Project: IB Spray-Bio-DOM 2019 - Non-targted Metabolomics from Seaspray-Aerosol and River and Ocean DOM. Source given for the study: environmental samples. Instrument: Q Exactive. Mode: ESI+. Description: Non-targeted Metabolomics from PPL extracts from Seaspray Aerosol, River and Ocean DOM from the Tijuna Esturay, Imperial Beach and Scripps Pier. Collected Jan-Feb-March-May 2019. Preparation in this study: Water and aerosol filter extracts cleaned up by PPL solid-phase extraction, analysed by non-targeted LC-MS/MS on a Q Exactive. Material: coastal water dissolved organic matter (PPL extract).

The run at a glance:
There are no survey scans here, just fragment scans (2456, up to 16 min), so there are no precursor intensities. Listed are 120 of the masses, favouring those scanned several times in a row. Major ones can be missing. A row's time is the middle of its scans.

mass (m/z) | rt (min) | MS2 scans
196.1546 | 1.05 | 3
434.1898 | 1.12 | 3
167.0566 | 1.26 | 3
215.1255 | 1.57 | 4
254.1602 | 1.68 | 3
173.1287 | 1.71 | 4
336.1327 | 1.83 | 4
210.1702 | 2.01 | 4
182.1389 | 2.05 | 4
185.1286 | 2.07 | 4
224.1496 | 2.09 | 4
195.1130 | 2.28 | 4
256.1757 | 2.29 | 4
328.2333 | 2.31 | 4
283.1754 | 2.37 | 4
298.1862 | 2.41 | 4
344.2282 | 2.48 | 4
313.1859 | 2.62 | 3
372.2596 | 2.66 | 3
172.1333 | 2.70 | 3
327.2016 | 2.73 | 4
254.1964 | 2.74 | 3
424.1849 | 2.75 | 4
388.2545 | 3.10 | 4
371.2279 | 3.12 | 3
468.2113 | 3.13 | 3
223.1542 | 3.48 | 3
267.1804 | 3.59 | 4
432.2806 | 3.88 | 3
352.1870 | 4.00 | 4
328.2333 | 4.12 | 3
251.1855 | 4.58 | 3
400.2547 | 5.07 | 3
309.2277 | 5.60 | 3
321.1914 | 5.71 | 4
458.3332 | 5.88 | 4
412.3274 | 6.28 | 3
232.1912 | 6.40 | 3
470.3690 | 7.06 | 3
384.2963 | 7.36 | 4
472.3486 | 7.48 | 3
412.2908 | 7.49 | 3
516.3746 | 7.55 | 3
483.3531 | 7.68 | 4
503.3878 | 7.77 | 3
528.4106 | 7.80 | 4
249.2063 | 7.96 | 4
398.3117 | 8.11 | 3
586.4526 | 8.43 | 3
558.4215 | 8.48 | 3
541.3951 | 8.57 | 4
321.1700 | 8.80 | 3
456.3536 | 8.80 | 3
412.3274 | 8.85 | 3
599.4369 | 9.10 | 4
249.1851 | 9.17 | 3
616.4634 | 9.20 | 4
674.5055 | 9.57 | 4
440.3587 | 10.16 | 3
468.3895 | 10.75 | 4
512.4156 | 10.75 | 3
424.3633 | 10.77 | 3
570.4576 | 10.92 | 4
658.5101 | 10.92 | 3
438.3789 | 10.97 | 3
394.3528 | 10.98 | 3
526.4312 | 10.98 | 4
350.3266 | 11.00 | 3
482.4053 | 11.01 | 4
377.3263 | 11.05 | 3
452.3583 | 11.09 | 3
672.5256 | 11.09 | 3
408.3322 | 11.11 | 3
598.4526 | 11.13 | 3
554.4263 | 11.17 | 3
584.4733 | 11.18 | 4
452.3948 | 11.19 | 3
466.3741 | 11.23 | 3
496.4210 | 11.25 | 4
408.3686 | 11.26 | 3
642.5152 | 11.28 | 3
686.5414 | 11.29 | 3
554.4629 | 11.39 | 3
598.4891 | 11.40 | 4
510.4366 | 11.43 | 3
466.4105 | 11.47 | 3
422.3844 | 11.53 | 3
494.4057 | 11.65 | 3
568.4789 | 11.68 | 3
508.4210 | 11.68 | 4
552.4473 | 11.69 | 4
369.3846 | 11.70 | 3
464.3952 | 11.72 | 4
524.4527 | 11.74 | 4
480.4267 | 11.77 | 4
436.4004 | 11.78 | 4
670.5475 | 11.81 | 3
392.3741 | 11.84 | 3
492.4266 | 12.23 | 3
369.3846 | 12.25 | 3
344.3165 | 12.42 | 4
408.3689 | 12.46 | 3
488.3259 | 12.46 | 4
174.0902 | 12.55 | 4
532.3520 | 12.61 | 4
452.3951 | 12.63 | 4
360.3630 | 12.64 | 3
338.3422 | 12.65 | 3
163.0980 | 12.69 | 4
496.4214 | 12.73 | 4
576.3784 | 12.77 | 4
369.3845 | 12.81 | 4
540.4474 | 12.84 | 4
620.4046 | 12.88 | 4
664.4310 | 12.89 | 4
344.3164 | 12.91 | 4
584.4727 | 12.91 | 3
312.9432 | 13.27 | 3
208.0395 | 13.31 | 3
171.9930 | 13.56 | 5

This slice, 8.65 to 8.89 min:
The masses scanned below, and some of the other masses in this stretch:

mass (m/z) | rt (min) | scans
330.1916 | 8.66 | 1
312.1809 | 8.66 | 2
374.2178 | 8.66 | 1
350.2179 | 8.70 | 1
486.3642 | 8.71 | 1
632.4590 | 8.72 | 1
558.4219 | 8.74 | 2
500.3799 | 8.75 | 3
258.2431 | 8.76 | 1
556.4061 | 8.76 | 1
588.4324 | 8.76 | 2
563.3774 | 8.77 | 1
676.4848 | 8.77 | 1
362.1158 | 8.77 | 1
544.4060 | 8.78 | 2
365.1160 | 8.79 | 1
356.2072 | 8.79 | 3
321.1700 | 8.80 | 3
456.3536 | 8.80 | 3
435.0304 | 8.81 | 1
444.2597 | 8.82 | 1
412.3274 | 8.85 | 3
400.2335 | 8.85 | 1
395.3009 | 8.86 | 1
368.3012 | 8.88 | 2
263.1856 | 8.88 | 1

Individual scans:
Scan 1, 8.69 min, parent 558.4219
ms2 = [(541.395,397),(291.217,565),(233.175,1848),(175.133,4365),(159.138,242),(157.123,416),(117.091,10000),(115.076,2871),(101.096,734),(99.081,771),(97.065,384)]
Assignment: Tentatively PPG (9), CC(O)COC(C)COC(C)COC(C)COC(C)COC(C)COC(C)COC(C)COC(C)CO (C27H56O10, [M+NH4]+). Likely class: Organooxygen compounds.
Possible structures for C27H56O10 [M+NH4]+ (probability):
- PPG (9), CC(O)COC(C)COC(C)COC(C)COC(C)COC(C)COC(C)COC(C)COC(C)CO 67%
- not listed 33%
Fragment ions:
- 99.081 C6H11O+
- 101.096 C6H13O+
- 115.076 C6H11O2+
- 117.091 C6H13O2+
- 157.123 C9H17O2+
- 175.133 C9H19O3+
- 233.175 C12H25O4+
- 291.217 C15H31O5+

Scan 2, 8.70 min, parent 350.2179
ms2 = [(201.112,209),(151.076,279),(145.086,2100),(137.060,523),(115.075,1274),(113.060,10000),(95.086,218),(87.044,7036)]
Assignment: Best ion formula, uncertain: C16H32NO7+. Another ion of the same compound would help confirm this.
Fragment ions:
- 87.044 C4H7O2+
- 113.060 C6H9O2+
- 115.075 C6H11O2+
- 137.060 C8H9O2+
- 145.086 C7H13O3+

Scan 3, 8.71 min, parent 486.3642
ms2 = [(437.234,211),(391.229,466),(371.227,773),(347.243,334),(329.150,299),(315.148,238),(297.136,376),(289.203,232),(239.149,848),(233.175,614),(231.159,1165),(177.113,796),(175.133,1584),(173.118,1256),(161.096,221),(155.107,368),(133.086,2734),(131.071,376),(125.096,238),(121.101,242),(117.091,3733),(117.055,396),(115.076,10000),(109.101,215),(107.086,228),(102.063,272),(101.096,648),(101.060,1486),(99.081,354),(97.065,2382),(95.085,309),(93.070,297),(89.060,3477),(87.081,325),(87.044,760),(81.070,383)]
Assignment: Ion C23H52NO9+, likely [M+NH4]+ of C23H48O9; structure open.
Fragment ions:
- 87.044 C4H7O2+
- 89.060 C4H9O2+
- 97.065 C6H9O+
- 101.060 C5H9O2+
- 101.096 C6H13O+
- 115.076 C6H11O2+
- 117.091 C6H13O2+
- 173.118 C9H17O3+
- 175.133 C9H19O3+
- 177.113 C8H17O4+
- 231.159 C12H23O4+
- 233.175 C12H25O4+
- 239.149 C10H23O6+
- 371.227 C16H35O9+

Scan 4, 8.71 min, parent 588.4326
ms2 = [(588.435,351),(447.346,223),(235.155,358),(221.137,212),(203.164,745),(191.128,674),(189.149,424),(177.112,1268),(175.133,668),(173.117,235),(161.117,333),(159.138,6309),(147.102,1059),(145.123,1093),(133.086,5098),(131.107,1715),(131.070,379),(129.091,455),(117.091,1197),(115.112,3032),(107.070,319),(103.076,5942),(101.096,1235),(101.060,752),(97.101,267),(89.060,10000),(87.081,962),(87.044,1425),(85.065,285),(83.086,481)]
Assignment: Ion C28H62NO11+, likely [M+NH4]+ of C28H58O11; structure open.
Possible structures for C28H58O11 [M+NH4]+ (probability):
- CCC(C)COCCOCCOCCOCCOCCOCCOCCOCCOCCOCCOC(C)C 10%
- CCCCOCCOCCOCCOCCOCCOCCOCCOCCOCCOCCOCCCC 5%
- not listed 85%
Fragment ions:
- 83.086 C6H11+
- 87.044 C4H7O2+
- 87.081 C5H11O+
- 89.060 C4H9O2+
- 101.060 C5H9O2+
- 101.096 C6H13O+
- 103.076 C5H11O2+
- 115.112 C7H15O+
- 117.091 C6H13O2+
- 129.091 C7H13O2+
- 131.107 C7H15O2+
- 145.123 C8H17O2+
- 147.102 C7H15O3+
- 159.138 C9H19O2+
- 175.133 C9H19O3+
- 177.112 C8H17O4+
- 189.149 C10H21O3+
- 191.128 C9H19O4+
- 203.164 C11H23O3+
- 588.435 C28H62NO11+ precursor

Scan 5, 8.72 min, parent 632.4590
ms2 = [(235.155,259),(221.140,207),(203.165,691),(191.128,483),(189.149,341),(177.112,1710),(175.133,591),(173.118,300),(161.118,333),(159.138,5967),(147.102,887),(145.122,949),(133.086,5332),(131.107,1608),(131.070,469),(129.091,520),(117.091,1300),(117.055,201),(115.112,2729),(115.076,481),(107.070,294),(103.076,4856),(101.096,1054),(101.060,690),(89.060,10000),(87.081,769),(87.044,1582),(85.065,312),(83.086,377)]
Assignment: Ion C30H66NO12+, likely [M+NH4]+ of C30H62O12; structure open. Likely class: Organooxygen compounds.
Fragment ions:
- 87.044 C4H7O2+
- 87.081 C5H11O+
- 89.060 C4H9O2+
- 101.060 C5H9O2+
- 101.096 C6H13O+
- 103.076 C5H11O2+
- 115.076 C6H11O2+
- 115.112 C7H15O+
- 117.091 C6H13O2+
- 129.091 C7H13O2+
- 131.070 C6H11O3+
- 131.107 C7H15O2+
- 145.122 C8H17O2+
- 147.102 C7H15O3+
- 159.138 C9H19O2+
- 175.133 C9H19O3+
- 177.112 C8H17O4+
- 191.128 C9H19O4+
- 203.165 C11H23O3+

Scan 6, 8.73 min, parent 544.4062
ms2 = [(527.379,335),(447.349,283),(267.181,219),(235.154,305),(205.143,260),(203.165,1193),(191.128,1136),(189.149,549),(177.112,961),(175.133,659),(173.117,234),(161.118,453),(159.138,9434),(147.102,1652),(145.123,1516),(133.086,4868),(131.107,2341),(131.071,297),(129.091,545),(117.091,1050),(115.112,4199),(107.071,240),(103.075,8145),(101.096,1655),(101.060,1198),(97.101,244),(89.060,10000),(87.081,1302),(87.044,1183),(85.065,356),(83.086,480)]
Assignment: Ion C26H58NO10+, likely [M+NH4]+ of C26H54O10; structure open. Likely class: Organooxygen compounds.
Fragment ions:
- 83.086 C6H11+
- 87.044 C4H7O2+
- 87.081 C5H11O+
- 89.060 C4H9O2+
- 101.060 C5H9O2+
- 101.096 C6H13O+
- 103.075 C5H11O2+
- 115.112 C7H15O+
- 117.091 C6H13O2+
- 129.091 C7H13O2+
- 131.107 C7H15O2+
- 145.123 C8H17O2+
- 147.102 C7H15O3+
- 159.138 C9H19O2+
- 161.118 C8H17O3+
- 175.133 C9H19O3+
- 177.112 C8H17O4+
- 189.149 C10H21O3+
- 191.128 C9H19O4+
- 203.165 C11H23O3+

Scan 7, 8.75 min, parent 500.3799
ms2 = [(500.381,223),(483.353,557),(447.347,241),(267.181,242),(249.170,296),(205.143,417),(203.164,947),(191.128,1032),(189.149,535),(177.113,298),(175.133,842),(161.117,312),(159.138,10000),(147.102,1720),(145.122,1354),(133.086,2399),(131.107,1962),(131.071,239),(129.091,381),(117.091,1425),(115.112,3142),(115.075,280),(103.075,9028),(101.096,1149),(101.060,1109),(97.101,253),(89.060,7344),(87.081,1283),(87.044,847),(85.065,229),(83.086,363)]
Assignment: Ion C24H54NO9+, likely [M+NH4]+ of C24H50O9; structure open.
Fragment ions:
- 87.044 C4H7O2+
- 87.081 C5H11O+
- 89.060 C4H9O2+
- 101.060 C5H9O2+
- 101.096 C6H13O+
- 103.075 C5H11O2+
- 115.112 C7H15O+
- 117.091 C6H13O2+
- 131.107 C7H15O2+
- 145.122 C8H17O2+
- 147.102 C7H15O3+
- 159.138 C9H19O2+
- 175.133 C9H19O3+
- 189.149 C10H21O3+
- 191.128 C9H19O4+
- 203.164 C11H23O3+
- 205.143 C10H21O4+
- 483.353 C24H51O9+ loss of NH3
- 500.381 C24H54NO9+ precursor

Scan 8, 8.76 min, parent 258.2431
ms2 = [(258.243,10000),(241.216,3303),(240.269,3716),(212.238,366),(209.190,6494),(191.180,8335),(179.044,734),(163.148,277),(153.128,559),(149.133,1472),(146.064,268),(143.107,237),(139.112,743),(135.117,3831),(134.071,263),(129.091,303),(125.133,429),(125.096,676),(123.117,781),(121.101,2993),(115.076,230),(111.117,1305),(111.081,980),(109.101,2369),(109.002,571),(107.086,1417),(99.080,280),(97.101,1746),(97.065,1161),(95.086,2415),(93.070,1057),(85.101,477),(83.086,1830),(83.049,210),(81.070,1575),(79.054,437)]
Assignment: Likely the lipid FA 14:1 methyl ester (C15H28O2, [M+NH4]+).
Fragment ions:
- 79.054 C6H7+
- 81.070 C6H9+
- 83.086 C6H11+
- 85.101 C6H13+
- 93.070 C7H9+
- 95.086 C7H11+
- 97.065 C6H9O+
- 97.101 C7H13+
- 107.086 C8H11+
- 109.101 C8H13+
- 111.081 C7H11O+
- 111.117 C8H15+
- 121.101 C9H13+
- 123.117 C9H15+
- 125.096 C8H13O+
- 125.133 C9H17+
- 135.117 C10H15+
- 139.112 C9H15O+
- 191.180 C14H23+
- 209.190 C14H25O+
- 212.238 C14H30N+ loss of CH2O2
- 241.216 C15H29O2+ loss of NH3
- 258.243 C15H32NO2+ precursor

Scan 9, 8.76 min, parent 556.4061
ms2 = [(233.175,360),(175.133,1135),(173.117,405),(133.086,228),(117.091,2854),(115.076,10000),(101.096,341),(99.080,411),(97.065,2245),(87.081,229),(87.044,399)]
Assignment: Ion C27H58NO10+, likely [M+NH4]+ of C27H54O10; structure open.
Fragment ions:
- 97.065 C6H9O+
- 99.080 C6H11O+
- 115.076 C6H11O2+
- 117.091 C6H13O2+
- 173.117 C9H17O3+
- 175.133 C9H19O3+

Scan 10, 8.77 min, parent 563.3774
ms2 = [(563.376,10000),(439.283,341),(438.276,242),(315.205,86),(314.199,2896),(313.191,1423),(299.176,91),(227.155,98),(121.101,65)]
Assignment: Appears at about the same time as scan 1, and the two masses fit one molecule, C27H56O10, as [M+NH4]+ there and [M+Na]+ here. The ion is then C27H56NaO10+.

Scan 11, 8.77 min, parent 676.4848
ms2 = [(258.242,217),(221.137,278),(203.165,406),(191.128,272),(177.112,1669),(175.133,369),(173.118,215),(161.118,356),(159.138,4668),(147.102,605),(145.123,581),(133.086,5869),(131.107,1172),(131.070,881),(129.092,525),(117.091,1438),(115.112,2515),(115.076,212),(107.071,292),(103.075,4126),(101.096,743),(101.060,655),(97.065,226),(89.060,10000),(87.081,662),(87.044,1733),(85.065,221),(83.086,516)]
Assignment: Ion C32H70NO13+, likely [M+NH4]+ of C32H66O13; structure open. Likely class: Organooxygen compounds.
Fragment ions:
- 83.086 C6H11+
- 87.044 C4H7O2+
- 87.081 C5H11O+
- 89.060 C4H9O2+
- 101.060 C5H9O2+
- 101.096 C6H13O+
- 103.075 C5H11O2+
- 115.112 C7H15O+
- 117.091 C6H13O2+
- 129.092 C7H13O2+
- 131.070 C6H11O3+
- 131.107 C7H15O2+
- 145.123 C8H17O2+
- 147.102 C7H15O3+
- 159.138 C9H19O2+
- 177.112 C8H17O4+
- 203.165 C11H23O3+

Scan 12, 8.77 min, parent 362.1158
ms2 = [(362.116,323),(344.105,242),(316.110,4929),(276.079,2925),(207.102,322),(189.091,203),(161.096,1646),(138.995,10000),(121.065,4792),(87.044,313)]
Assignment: Neutral formula C19H20ClNO4 ([M+H]+); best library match bezafibrate, SMILES CC(C)(Oc1ccc(CCNC(=O)c2ccc(Cl)cc2)cc1)C(=O)O. A positional isomer or stereoisomer could give the same spectrum. Compound class: Benzenoids / Benzene and substituted derivatives.
Fragment ions:
- 87.044 C4H7O2+
- 121.065 C8H9O+
- 138.995 C7H4ClO+
- 161.096 C11H13O+
- 207.102 C12H15O3+
- 276.079 C15H15ClNO2+ loss of C4H6O2
- 316.110 C18H19ClNO2+ loss of CH2O2
- 344.105 C19H19ClNO3+ loss of H2O
- 362.116 C19H21ClNO4+ precursor

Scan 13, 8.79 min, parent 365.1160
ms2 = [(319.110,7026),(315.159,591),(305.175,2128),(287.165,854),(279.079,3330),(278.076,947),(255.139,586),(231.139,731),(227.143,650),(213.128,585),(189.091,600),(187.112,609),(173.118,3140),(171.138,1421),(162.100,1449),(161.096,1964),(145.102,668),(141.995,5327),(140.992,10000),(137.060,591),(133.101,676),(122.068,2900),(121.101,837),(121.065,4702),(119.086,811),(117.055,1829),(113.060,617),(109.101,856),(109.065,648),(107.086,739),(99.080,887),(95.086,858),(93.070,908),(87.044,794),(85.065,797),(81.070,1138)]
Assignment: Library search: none. No formula scored well. Mass differences fit CH2O2 to 319.110. Fragments with one fitting formula: 173.118 C9H17O3+, 145.102 C11H13+, 121.101 C9H13+, 121.065 C8H9O+, 119.086 C9H11+, 117.055 C5H9O3+, 113.060 C6H9O2+, 109.101 C8H13+, 109.065 C7H9O+, 107.086 C8H11+, 99.080 C6H11O+, 95.086 C7H11+, 93.070 C7H9+, 87.044 C4H7O2+, 85.065 C5H9O+, 81.070 C6H9+.

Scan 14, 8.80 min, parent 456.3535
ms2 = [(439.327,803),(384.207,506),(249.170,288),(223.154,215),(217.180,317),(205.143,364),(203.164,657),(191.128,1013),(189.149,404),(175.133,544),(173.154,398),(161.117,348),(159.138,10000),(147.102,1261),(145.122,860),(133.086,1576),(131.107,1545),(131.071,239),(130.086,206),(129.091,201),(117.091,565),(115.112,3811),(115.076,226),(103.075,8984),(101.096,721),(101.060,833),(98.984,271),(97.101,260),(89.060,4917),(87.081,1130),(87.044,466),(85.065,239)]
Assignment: Ion C22H50NO8+, likely [M+NH4]+ of C22H46O8; structure open. Likely class: Organooxygen compounds.
Fragment ions:
- 87.044 C4H7O2+
- 87.081 C5H11O+
- 89.060 C4H9O2+
- 101.060 C5H9O2+
- 101.096 C6H13O+
- 103.075 C5H11O2+
- 115.112 C7H15O+
- 117.091 C6H13O2+
- 131.107 C7H15O2+
- 145.122 C8H17O2+
- 147.102 C7H15O3+
- 159.138 C9H19O2+
- 175.133 C9H19O3+
- 189.149 C10H21O3+
- 191.128 C9H19O4+
- 203.164 C11H23O3+
- 439.327 C22H47O8+ loss of NH3

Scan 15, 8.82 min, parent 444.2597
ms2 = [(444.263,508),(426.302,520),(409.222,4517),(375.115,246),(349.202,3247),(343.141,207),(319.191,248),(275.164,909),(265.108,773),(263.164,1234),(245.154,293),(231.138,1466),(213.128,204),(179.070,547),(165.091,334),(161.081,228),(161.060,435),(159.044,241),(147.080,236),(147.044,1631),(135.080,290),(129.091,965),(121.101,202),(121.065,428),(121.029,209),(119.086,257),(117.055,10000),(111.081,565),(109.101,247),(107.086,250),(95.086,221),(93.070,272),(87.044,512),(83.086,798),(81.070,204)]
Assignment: Ion C22H38NO8+, likely [M+NH4]+ of C22H34O8; structure open.
Fragment ions:
- 83.086 C6H11+
- 87.044 C4H7O2+
- 111.081 C7H11O+
- 117.055 C5H9O3+
- 121.065 C8H9O+
- 129.091 C7H13O2+
- 147.044 C9H7O2+
- 161.060 C10H9O2+
- 179.070 C10H11O3+
- 231.138 C15H19O2+
- 263.164 C16H23O3+
- 349.202 C20H29O5+
- 409.222 C22H33O7+ loss of H2O + NH3
- 444.263 C22H38NO8+ precursor

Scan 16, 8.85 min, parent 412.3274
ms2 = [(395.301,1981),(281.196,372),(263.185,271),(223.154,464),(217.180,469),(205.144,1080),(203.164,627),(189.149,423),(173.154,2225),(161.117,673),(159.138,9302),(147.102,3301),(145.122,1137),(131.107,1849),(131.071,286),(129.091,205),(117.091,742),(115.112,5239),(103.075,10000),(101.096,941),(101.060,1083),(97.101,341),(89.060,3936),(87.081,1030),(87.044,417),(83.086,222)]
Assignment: Ion C20H46NO7+, likely [M+NH4]+ of C20H42O7; structure open. Likely class: Organooxygen compounds.
Fragment ions:
- 87.044 C4H7O2+
- 87.081 C5H11O+
- 89.060 C4H9O2+
- 101.060 C5H9O2+
- 101.096 C6H13O+
- 103.075 C5H11O2+
- 115.112 C7H15O+
- 117.091 C6H13O2+
- 131.107 C7H15O2+
- 145.122 C8H17O2+
- 147.102 C7H15O3+
- 159.138 C9H19O2+
- 161.117 C8H17O3+
- 173.154 C10H21O2+
- 189.149 C10H21O3+
- 203.164 C11H23O3+
- 205.144 C10H21O4+
- 217.180 C12H25O3+
- 223.154 C10H23O5+
- 395.301 C20H43O7+ loss of NH3

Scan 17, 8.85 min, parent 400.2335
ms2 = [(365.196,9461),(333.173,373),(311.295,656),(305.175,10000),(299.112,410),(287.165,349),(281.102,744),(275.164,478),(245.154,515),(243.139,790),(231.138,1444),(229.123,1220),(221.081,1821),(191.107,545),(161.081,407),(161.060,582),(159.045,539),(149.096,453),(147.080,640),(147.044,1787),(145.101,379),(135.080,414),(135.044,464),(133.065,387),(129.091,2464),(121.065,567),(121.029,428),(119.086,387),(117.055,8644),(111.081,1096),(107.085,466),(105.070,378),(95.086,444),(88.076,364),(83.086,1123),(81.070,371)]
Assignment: Ion C20H34NO7+, likely [M+NH4]+ of C20H30O7; structure open.
Fragment ions:
- 83.086 C6H11+
- 95.086 C7H11+
- 107.085 C8H11+
- 111.081 C7H11O+
- 117.055 C5H9O3+
- 121.029 C7H5O2+
- 121.065 C8H9O+
- 129.091 C7H13O2+
- 135.044 C8H7O2+
- 135.080 C9H11O+
- 147.044 C9H7O2+
- 147.080 C10H11O+
- 149.096 C10H13O+
- 159.045 C10H7O2+
- 161.060 C10H9O2+
- 161.081 C7H13O4+
- 191.107 C12H15O2+
- 275.164 C17H23O3+
- 299.112 C14H19O7+
- 305.175 C18H25O4+
- 365.196 C20H29O6+ loss of H2O + NH3

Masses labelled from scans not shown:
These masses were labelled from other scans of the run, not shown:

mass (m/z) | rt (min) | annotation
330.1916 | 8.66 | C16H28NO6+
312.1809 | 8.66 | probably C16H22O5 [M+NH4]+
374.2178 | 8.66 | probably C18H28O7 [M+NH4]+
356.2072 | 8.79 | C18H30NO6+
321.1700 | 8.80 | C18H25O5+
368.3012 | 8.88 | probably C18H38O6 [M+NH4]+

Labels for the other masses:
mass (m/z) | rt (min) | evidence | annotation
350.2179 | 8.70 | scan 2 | tentatively C16H32NO7+
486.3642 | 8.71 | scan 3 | probably C23H48O9 [M+NH4]+
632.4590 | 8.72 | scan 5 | probably C30H62O12 [M+NH4]+
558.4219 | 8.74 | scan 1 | tentatively PPG (9), C27H56O10 [M+NH4]+, usually a lab contaminant
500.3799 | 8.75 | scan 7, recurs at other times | probably C24H50O9 [M+NH4]+ (perhaps background, or a peak's tail)
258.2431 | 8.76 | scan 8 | likely FA 14:1 methyl ester, C15H28O2 [M+NH4]+
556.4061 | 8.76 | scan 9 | probably C27H54O10 [M+NH4]+
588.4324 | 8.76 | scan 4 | probably C28H58O11 [M+NH4]+
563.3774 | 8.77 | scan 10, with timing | probably [M+Na]+ of the molecule that gives 558.4219 (tentatively PPG (9)), usually a lab contaminant
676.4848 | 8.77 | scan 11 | probably C32H66O13 [M+NH4]+
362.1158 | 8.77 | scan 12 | putatively bezafibrate, C19H20ClNO4 [M+H]+
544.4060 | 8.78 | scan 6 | probably C26H54O10 [M+NH4]+
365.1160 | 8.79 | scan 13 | not assigned
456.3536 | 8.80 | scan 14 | probably C22H46O8 [M+NH4]+
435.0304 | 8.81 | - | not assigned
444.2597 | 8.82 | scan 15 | probably C22H34O8 [M+NH4]+
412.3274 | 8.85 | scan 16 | probably C20H42O7 [M+NH4]+
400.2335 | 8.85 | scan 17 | probably C20H30O7 [M+NH4]+
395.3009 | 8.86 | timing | probably [M+H]+ of the molecule that gives 412.3274 (C20H42O7)
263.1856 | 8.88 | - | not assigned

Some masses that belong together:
- At 8.74 min, 2 masses probably come from one molecule, tentatively PPG (9) (C27H56O10), usually a lab contaminant: 558.4219 [M+NH4]+ and 563.3774 [M+Na]+.
- At 8.85 min, 2 masses probably come from one molecule, C20H42O7: 412.3274 [M+NH4]+ and 395.3009 [M+H]+.